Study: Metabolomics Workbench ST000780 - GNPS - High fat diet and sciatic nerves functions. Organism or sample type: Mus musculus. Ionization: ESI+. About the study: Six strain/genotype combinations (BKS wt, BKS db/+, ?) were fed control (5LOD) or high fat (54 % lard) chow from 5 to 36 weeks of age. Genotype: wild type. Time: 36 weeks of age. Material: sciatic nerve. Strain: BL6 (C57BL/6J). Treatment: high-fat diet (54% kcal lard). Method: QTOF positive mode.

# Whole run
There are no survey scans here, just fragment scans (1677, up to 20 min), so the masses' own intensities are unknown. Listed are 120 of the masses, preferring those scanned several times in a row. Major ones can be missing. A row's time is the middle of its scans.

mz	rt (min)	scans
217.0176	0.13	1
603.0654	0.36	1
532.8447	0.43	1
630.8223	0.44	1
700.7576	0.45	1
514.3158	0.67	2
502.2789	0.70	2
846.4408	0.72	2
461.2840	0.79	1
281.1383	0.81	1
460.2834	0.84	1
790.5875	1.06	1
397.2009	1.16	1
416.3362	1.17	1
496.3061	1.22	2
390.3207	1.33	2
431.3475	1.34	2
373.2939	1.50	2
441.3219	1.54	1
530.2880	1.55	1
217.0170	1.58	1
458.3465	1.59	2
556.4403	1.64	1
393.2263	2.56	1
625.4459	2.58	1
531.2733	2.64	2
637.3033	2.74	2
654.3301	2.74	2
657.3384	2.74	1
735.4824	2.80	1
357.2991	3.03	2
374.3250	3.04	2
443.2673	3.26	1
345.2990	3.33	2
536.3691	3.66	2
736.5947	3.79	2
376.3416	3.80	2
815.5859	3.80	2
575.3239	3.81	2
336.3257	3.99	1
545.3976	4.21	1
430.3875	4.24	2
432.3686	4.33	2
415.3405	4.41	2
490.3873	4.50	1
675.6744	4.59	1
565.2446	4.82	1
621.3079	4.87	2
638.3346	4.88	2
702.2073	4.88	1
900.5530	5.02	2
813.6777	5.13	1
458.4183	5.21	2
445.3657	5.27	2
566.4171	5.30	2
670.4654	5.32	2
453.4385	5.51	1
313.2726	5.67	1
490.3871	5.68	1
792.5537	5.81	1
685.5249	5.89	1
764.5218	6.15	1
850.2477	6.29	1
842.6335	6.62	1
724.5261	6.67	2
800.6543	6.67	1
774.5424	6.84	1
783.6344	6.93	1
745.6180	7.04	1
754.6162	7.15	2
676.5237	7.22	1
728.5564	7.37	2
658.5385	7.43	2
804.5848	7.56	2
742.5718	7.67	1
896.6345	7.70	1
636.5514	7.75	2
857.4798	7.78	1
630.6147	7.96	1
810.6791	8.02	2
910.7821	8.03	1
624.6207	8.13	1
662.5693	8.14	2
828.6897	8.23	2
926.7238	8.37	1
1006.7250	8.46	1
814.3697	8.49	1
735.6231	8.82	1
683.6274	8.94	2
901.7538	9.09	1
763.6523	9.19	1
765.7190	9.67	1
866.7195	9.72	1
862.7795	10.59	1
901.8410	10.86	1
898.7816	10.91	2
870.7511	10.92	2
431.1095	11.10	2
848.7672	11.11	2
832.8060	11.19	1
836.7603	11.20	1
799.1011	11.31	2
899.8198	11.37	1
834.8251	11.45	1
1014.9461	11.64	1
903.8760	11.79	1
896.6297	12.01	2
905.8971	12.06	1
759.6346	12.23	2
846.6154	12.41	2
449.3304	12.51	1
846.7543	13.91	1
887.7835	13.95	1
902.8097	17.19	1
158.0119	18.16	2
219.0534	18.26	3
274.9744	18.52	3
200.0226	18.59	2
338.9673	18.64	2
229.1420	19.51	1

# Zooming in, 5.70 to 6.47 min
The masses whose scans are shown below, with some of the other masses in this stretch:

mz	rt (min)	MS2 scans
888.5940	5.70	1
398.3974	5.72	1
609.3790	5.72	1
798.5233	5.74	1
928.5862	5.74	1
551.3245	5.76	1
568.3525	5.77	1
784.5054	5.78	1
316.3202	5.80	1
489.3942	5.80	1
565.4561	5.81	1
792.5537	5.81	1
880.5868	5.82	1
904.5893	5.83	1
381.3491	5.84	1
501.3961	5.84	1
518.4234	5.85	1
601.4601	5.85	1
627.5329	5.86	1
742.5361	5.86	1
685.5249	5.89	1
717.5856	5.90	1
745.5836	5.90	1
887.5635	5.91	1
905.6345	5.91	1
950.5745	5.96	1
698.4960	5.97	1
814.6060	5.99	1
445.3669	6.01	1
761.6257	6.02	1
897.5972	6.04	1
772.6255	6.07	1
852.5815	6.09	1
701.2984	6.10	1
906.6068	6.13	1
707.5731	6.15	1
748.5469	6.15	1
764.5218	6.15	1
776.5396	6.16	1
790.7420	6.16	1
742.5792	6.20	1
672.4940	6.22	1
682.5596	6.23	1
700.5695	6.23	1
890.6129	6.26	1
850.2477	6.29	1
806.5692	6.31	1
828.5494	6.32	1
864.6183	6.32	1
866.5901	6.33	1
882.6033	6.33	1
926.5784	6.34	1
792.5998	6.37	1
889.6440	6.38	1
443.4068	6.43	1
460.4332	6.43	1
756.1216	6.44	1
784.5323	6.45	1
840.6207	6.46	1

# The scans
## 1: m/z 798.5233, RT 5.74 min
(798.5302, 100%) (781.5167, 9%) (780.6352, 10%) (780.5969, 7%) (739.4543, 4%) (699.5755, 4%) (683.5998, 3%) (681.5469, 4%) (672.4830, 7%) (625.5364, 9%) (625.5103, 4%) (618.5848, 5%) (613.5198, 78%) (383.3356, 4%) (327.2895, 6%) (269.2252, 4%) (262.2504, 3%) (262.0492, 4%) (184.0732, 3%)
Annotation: Level 3: PS 37:4 | C43H76NO10P | [M+H]+.
Annotated peaks:
798.5302 = C43H77NO10P+ precursor
739.4543 = C40H68O10P+ (C3H9N lost)
618.5848 = C40H76NO3+
613.5198 = C40H69O4+
327.2895 = C20H39O3+
269.2252 = C20H29+

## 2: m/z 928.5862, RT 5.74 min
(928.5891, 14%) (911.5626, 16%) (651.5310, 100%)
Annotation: A weak lead: PI 40:6, C49H83O13P, [M+NH4]+. Confidence 0.58.
Annotated peaks:
928.5891 = C49H87NO13P+ precursor
911.5626 = C49H84O13P+ (NH3 lost)

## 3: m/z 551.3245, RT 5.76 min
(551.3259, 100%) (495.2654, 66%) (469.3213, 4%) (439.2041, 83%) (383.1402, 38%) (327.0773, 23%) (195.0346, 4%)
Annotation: Tentatively bis(2,4-ditert-butylphenyl) phenyl phosphate, CC(C)(C)c1ccc(OP(=O)(Oc2ccccc2)Oc2ccc(C(C)(C)C)cc2C(C)(C)C)c(C(C)(C)C)c1 (C34H47O4P, [M+H]+). Confidence 0.55. Likely class: Organic phosphoric acids and derivatives.
Chance of each structure for C34H47O4P [M+H]+:
55% bis(2,4-ditert-butylphenyl) phenyl phosphate, CC(C)(C)c1ccc(OP(=O)(Oc2ccccc2)Oc2ccc(C(C)(C)C)cc2C(C)(C)C)c(C(C)(C)C)c1
45% something else
Annotated peaks:
551.3259 = C34H48O4P+ precursor
495.2654 = C30H40O4P+ (C4H8 lost)
439.2041 = C26H32O4P+
383.1402 = C22H24O4P+
327.0773 = C18H16O4P+

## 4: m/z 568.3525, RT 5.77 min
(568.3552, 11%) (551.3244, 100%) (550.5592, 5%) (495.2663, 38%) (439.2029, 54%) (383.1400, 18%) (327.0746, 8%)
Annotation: Comes out with scan 3, and the two masses fit one molecule, C34H47O4P, as [M+H]+ there and [M+NH4]+ here. That would make the ion C34H51NO4P+.
Chance of each structure for C34H47O4P [M+NH4]+:
22% bis(2,4-ditert-butylphenyl) phenyl phosphate, CC(C)(C)c1ccc(OP(=O)(Oc2ccccc2)Oc2ccc(C(C)(C)C)cc2C(C)(C)C)c(C(C)(C)C)c1
12% CC(C)(C)c1ccc(OP(=O)(Oc2ccc(C(C)(C)C)cc2)Oc2ccc(C(C)(C)C)cc2C(C)(C)C)cc1 (in silico)
66% something else
Annotated peaks:
568.3552 = C34H51NO4P+ precursor
495.2663 = C30H40O4P+ (C4H11N lost)
439.2029 = C26H32O4P+
383.1400 = C22H24O4P+

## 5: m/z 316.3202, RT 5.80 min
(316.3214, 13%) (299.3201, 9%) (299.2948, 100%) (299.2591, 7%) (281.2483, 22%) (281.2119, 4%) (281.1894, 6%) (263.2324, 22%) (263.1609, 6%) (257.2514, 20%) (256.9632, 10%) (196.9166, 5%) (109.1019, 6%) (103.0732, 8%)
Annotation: Ion formula C19H42NO2+; adduct and structure open. Confidence 0.91.
Annotated peaks:
316.3214 = C19H42NO2+ precursor
299.2948 = C19H39O2+ (NH3 lost)
109.1019 = C8H13+

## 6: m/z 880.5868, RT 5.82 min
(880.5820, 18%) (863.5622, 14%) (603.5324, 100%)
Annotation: Ion C45H87NO13P+, likely [M+NH4]+ of C45H83O13P; structure open. Confidence 0.82. Likely class: Glycerophospholipids.
Annotated peaks:
863.5622 = C45H84O13P+ (NH3 lost)

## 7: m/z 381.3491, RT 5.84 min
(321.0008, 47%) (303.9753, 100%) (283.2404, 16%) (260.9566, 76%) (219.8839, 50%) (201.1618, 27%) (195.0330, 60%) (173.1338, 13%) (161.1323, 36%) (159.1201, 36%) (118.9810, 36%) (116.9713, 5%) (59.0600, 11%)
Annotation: Small ions: 173.1338 C13H17+, 59.0600 C2H7N2+.

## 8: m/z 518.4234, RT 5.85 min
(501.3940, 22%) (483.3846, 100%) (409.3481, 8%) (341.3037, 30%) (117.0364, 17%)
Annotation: Tentative formulas, best first: C29H60NO4S+ 0.19.

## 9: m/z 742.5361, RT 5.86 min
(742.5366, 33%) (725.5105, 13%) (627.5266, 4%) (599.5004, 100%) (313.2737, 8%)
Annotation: Tentatively CCCCCC=CCC=CCC=CCC=CCCCC(=O)OC(COC(=O)CCCCCCCCCCCCCCC)COP(=O)(O)OCC or a related isomer (C41H73O8P, [M+NH4]+). Confidence 0.52. Likely class: Glycerophospholipids.
Annotated peaks:
742.5366 = C41H77NO8P+ precursor
725.5105 = C41H74O8P+ (NH3 lost)
313.2737 = C19H37O3+

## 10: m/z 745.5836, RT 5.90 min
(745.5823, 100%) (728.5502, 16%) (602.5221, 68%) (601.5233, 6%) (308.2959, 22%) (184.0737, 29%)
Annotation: A weak lead: SM 36:2;O3, C41H82N2O7P, [M]+. Confidence 0.62.
Annotated peaks:
745.5823 = C41H82N2O7P+ precursor
308.2959 = C20H38NO+
184.0737 = C5H15NO4P+

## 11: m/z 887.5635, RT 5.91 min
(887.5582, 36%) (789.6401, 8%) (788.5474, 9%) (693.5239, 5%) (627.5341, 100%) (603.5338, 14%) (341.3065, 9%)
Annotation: A weak lead: PI 38:4, C47H83O13P, [M+H]+. Confidence 0.63.
Annotated peaks:
887.5582 = C47H84O13P+ precursor
693.5239 = C41H74O6P+
627.5341 = C41H71O4+
603.5338 = C39H71O4+
341.3065 = C21H41O3+

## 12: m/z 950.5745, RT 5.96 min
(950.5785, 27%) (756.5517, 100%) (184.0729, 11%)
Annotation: Best ion formula, uncertain: C49H86NNaO13P+. Another ion of the same compound would help confirm this. Confidence 0.56.

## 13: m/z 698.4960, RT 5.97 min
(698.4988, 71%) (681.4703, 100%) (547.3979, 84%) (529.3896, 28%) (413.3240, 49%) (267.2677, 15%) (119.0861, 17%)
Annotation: Best ion formula, uncertain: C42H68NO7+. Confidence 0.64.
Chance of each structure for C42H64O7 [M+NH4]+:
23% CCCCCCCCCCCCCCCCCC(=O)OCC(O)C1OC(c2ccc(C)c(C)c2)OC2COC(c3ccc(C)c(C)c3)OC21
77% something else
Annotated peaks:
698.4988 = C42H68NO7+ precursor
681.4703 = C42H65O7+ (NH3 lost)
547.3979 = C33H55O6+
529.3896 = C33H53O5+
267.2677 = C18H35O+
119.0861 = C9H11+

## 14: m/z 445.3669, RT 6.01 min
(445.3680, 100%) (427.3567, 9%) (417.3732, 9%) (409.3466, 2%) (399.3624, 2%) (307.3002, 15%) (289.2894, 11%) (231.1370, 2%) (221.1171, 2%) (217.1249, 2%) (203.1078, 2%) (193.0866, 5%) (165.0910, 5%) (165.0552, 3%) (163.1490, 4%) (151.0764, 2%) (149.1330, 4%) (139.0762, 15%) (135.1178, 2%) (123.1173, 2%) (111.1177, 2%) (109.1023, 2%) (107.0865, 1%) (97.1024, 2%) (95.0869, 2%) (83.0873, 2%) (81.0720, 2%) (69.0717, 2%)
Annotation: Ion formula C29H49O3+; adduct and structure open. Confidence 0.98.
Annotated peaks:
445.3680 = C29H49O3+ precursor
427.3567 = C29H47O2+ (H2O lost)
417.3732 = C28H49O2+ (CO lost)
409.3466 = C29H45O+ (2 H2O lost)
399.3624 = C28H47O+ (CH2O2 lost)
307.3002 = C21H39O+
289.2894 = C21H37+
231.1370 = C15H19O2+
221.1171 = C13H17O3+
203.1078 = C13H15O2+
193.0866 = C11H13O3+
165.0910 = C10H13O2+
165.0552 = C9H9O3+
163.1490 = C12H19+
151.0764 = C9H11O2+
149.1330 = C11H17+
139.0762 = C8H11O2+
135.1178 = C10H15+
123.1173 = C9H15+
111.1177 = C8H15+
109.1023 = C8H13+
107.0865 = C8H11+
97.1024 = C7H13+
95.0869 = C7H11+

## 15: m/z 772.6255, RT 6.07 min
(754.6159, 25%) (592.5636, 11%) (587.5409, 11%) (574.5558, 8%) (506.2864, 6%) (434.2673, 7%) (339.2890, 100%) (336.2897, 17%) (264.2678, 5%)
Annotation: Mass differences fit H2O to 754.6159, C6H12O6 to 592.5636.

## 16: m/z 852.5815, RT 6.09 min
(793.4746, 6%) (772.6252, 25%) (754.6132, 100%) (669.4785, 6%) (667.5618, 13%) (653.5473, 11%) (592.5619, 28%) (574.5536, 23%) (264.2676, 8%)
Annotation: Ion formula C44H86NO12S+; adduct and structure open.

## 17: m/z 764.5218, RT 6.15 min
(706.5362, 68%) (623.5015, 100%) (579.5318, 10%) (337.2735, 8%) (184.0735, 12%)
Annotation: Ion formula C43H75NO8P+; adduct and structure open.

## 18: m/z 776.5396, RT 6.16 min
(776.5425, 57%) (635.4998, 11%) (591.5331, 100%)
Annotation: [M+H]+ of PS 35:1, C41H78NO10P (rule-based lipid annotation). Sum composition; the individual chains are not resolved.
Annotated peaks:
776.5425 = C41H79NO10P+ precursor
635.4998 = C35H72O7P+
591.5331 = C38H71O4+

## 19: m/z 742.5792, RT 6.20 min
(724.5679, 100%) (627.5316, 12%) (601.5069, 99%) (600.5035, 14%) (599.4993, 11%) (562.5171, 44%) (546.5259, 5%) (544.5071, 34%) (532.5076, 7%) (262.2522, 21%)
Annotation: Ion formula C42H80NO9+; adduct and structure open. Confidence 0.99. Likely class: Sphingolipids.
Annotated peaks:
627.5316 = C41H71O4+
601.5069 = C35H69O7+
562.5171 = C36H68NO3+
546.5259 = C36H68NO2+
532.5076 = C35H66NO2+
262.2522 = C18H32N+

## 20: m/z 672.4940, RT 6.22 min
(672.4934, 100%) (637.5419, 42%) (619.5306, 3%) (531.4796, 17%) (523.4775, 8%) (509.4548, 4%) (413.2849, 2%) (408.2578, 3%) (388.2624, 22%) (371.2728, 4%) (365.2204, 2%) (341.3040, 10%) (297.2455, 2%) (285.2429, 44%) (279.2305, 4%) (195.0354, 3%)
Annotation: Ion C37H71NO7P+, likely [M+H]+ of C37H70NO7P; structure open. Confidence 0.95. Likely class: Glycerophospholipids.
Annotated peaks:
672.4934 = C37H71NO7P+ precursor
531.4796 = C35H63O3+
509.4548 = C32H61O4+
413.2849 = C23H42O4P+
388.2624 = C20H39NO4P+
371.2728 = C21H40O3P+
341.3040 = C21H41O3+
285.2429 = C17H33O3+
279.2305 = C18H31O2+

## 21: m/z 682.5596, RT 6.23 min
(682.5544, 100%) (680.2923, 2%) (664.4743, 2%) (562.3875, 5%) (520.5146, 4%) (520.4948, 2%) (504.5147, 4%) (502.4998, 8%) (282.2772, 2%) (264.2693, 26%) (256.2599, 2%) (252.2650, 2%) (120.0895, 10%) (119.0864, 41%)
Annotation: Mass differences fit C6H12O6 to 502.4998. Small ions: 119.0864 C9H11+.

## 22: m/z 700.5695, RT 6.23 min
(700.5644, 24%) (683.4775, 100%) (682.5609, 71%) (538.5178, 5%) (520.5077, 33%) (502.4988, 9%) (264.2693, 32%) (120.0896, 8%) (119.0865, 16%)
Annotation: Level 3: HexCer 18:1;O2/16:0 | C40H77NO8 | [M+H]+.
Annotated peaks:
682.5609 = C40H76NO7+ (H2O lost)
538.5178 = C34H68NO3+
520.5077 = C34H66NO2+
502.4988 = C34H64NO+
264.2693 = C18H34N+
119.0865 = C9H11+

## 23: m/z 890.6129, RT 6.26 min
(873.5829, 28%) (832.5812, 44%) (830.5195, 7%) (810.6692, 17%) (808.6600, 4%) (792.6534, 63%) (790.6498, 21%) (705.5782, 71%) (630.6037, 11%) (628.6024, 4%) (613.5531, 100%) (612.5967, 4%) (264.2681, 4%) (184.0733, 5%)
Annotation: Best ion formula, uncertain: C48H90NO11S+. What was isolated is the M+2 isotope of that ion. Confidence 0.52.

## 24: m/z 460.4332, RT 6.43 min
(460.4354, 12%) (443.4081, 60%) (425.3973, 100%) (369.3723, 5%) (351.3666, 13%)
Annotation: Ion C27H58NO4+, likely [M+NH4]+ of C27H54O4; structure open. Confidence 0.78. Likely class: Glycerolipids.
Annotated peaks:
460.4354 = C27H58NO4+ precursor
443.4081 = C27H55O4+ (NH3 lost)
425.3973 = C27H53O3+ (H2O + NH3 lost)
369.3723 = C24H49O2+ (C3H9NO2 lost)

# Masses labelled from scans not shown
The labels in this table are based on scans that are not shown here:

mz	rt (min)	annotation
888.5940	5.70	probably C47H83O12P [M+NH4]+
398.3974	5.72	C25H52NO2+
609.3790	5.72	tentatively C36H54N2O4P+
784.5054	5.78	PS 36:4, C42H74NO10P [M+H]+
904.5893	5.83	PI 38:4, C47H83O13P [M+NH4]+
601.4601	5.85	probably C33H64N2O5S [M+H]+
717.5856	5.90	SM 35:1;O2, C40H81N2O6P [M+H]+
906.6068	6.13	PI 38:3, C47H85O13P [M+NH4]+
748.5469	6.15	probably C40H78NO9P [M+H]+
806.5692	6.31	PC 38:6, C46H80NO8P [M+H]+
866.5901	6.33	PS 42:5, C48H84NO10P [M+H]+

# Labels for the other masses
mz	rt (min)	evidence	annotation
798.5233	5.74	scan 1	PS 37:4, C43H76NO10P [M+H]+
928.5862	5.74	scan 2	tentatively PI 40:6, C49H83O13P [M+NH4]+
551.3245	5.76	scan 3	tentatively bis(2,4-ditert-butylphenyl) phenyl phosphate, C34H47O4P [M+H]+, usually a lab contaminant
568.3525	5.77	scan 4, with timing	probably [M+NH4]+ of the molecule that gives 551.3245 (tentatively bis(2,4-ditert-butylphenyl) phenyl phosphate), usually a lab contaminant
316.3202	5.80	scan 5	C19H42NO2+
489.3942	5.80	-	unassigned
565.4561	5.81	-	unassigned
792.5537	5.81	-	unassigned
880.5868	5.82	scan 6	probably C45H83O13P [M+NH4]+
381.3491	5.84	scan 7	unassigned
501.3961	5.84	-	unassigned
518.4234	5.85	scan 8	unassigned
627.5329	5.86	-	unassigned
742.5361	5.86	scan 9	tentatively CCCCCC=CCC=CCC=CCC=CCCCC(=O)OC(COC(=O)CCCCCCCCCCCCCCC)COP(=O)(O)OCC or an isomer, C41H73O8P [M+NH4]+
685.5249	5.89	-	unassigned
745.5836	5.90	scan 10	tentatively SM 36:2;O3, C41H82N2O7P [M]+
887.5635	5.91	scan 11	tentatively PI 38:4, C47H83O13P [M+H]+
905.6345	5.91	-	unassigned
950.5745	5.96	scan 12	tentatively C49H86NNaO13P+
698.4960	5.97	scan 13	tentatively C42H68NO7+
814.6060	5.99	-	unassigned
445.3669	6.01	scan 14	C29H49O3+
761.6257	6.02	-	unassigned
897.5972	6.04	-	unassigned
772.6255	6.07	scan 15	unassigned
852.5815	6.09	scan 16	probably C44H86NO12S+
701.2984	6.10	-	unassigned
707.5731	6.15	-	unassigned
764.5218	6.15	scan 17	probably C43H75NO8P+
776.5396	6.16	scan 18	PS 35:1, C41H78NO10P [M+H]+
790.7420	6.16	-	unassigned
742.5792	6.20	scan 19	C42H80NO9+
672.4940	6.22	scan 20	probably C37H70NO7P [M+H]+
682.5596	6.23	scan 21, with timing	probably [M+H-H2O]+ of the molecule that gives 700.5695 (HexCer 18:1;O2/16:0)
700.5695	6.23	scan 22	HexCer 18:1;O2/16:0, C40H77NO8 [M+H]+
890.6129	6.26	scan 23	perhaps an isotope peak of C48H90NO11S+
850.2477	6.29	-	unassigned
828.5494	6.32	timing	probably [M+Na]+ of the molecule that gives 806.5692 (PC 38:6)
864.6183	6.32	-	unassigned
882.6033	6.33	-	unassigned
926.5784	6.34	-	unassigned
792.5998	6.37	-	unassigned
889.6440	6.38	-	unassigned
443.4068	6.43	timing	probably [M+H]+ of the molecule that gives 460.4332 (C27H54O4)
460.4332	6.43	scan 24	probably C27H54O4 [M+NH4]+
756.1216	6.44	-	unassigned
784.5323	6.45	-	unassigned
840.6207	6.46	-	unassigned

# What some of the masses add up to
- At 5.76 min, 2 masses probably come from one molecule, tentatively bis(2,4-ditert-butylphenyl) phenyl phosphate (C34H47O4P), usually a lab contaminant: 551.3245 [M+H]+ and 568.3525 [M+NH4]+.
- At 6.23 min, 2 masses probably come from one molecule, HexCer 18:1;O2/16:0 (C40H77NO8): 700.5695 [M+H]+ and 682.5596 [M+H-H2O]+.
- At 6.31 min, 2 masses probably come from one molecule, PC 38:6 (C46H80NO8P): 806.5692 [M+H]+ and 828.5494 [M+Na]+.
- At 6.43 min, 2 masses probably come from one molecule, C27H54O4: 460.4332 [M+NH4]+ and 443.4068 [M+H]+.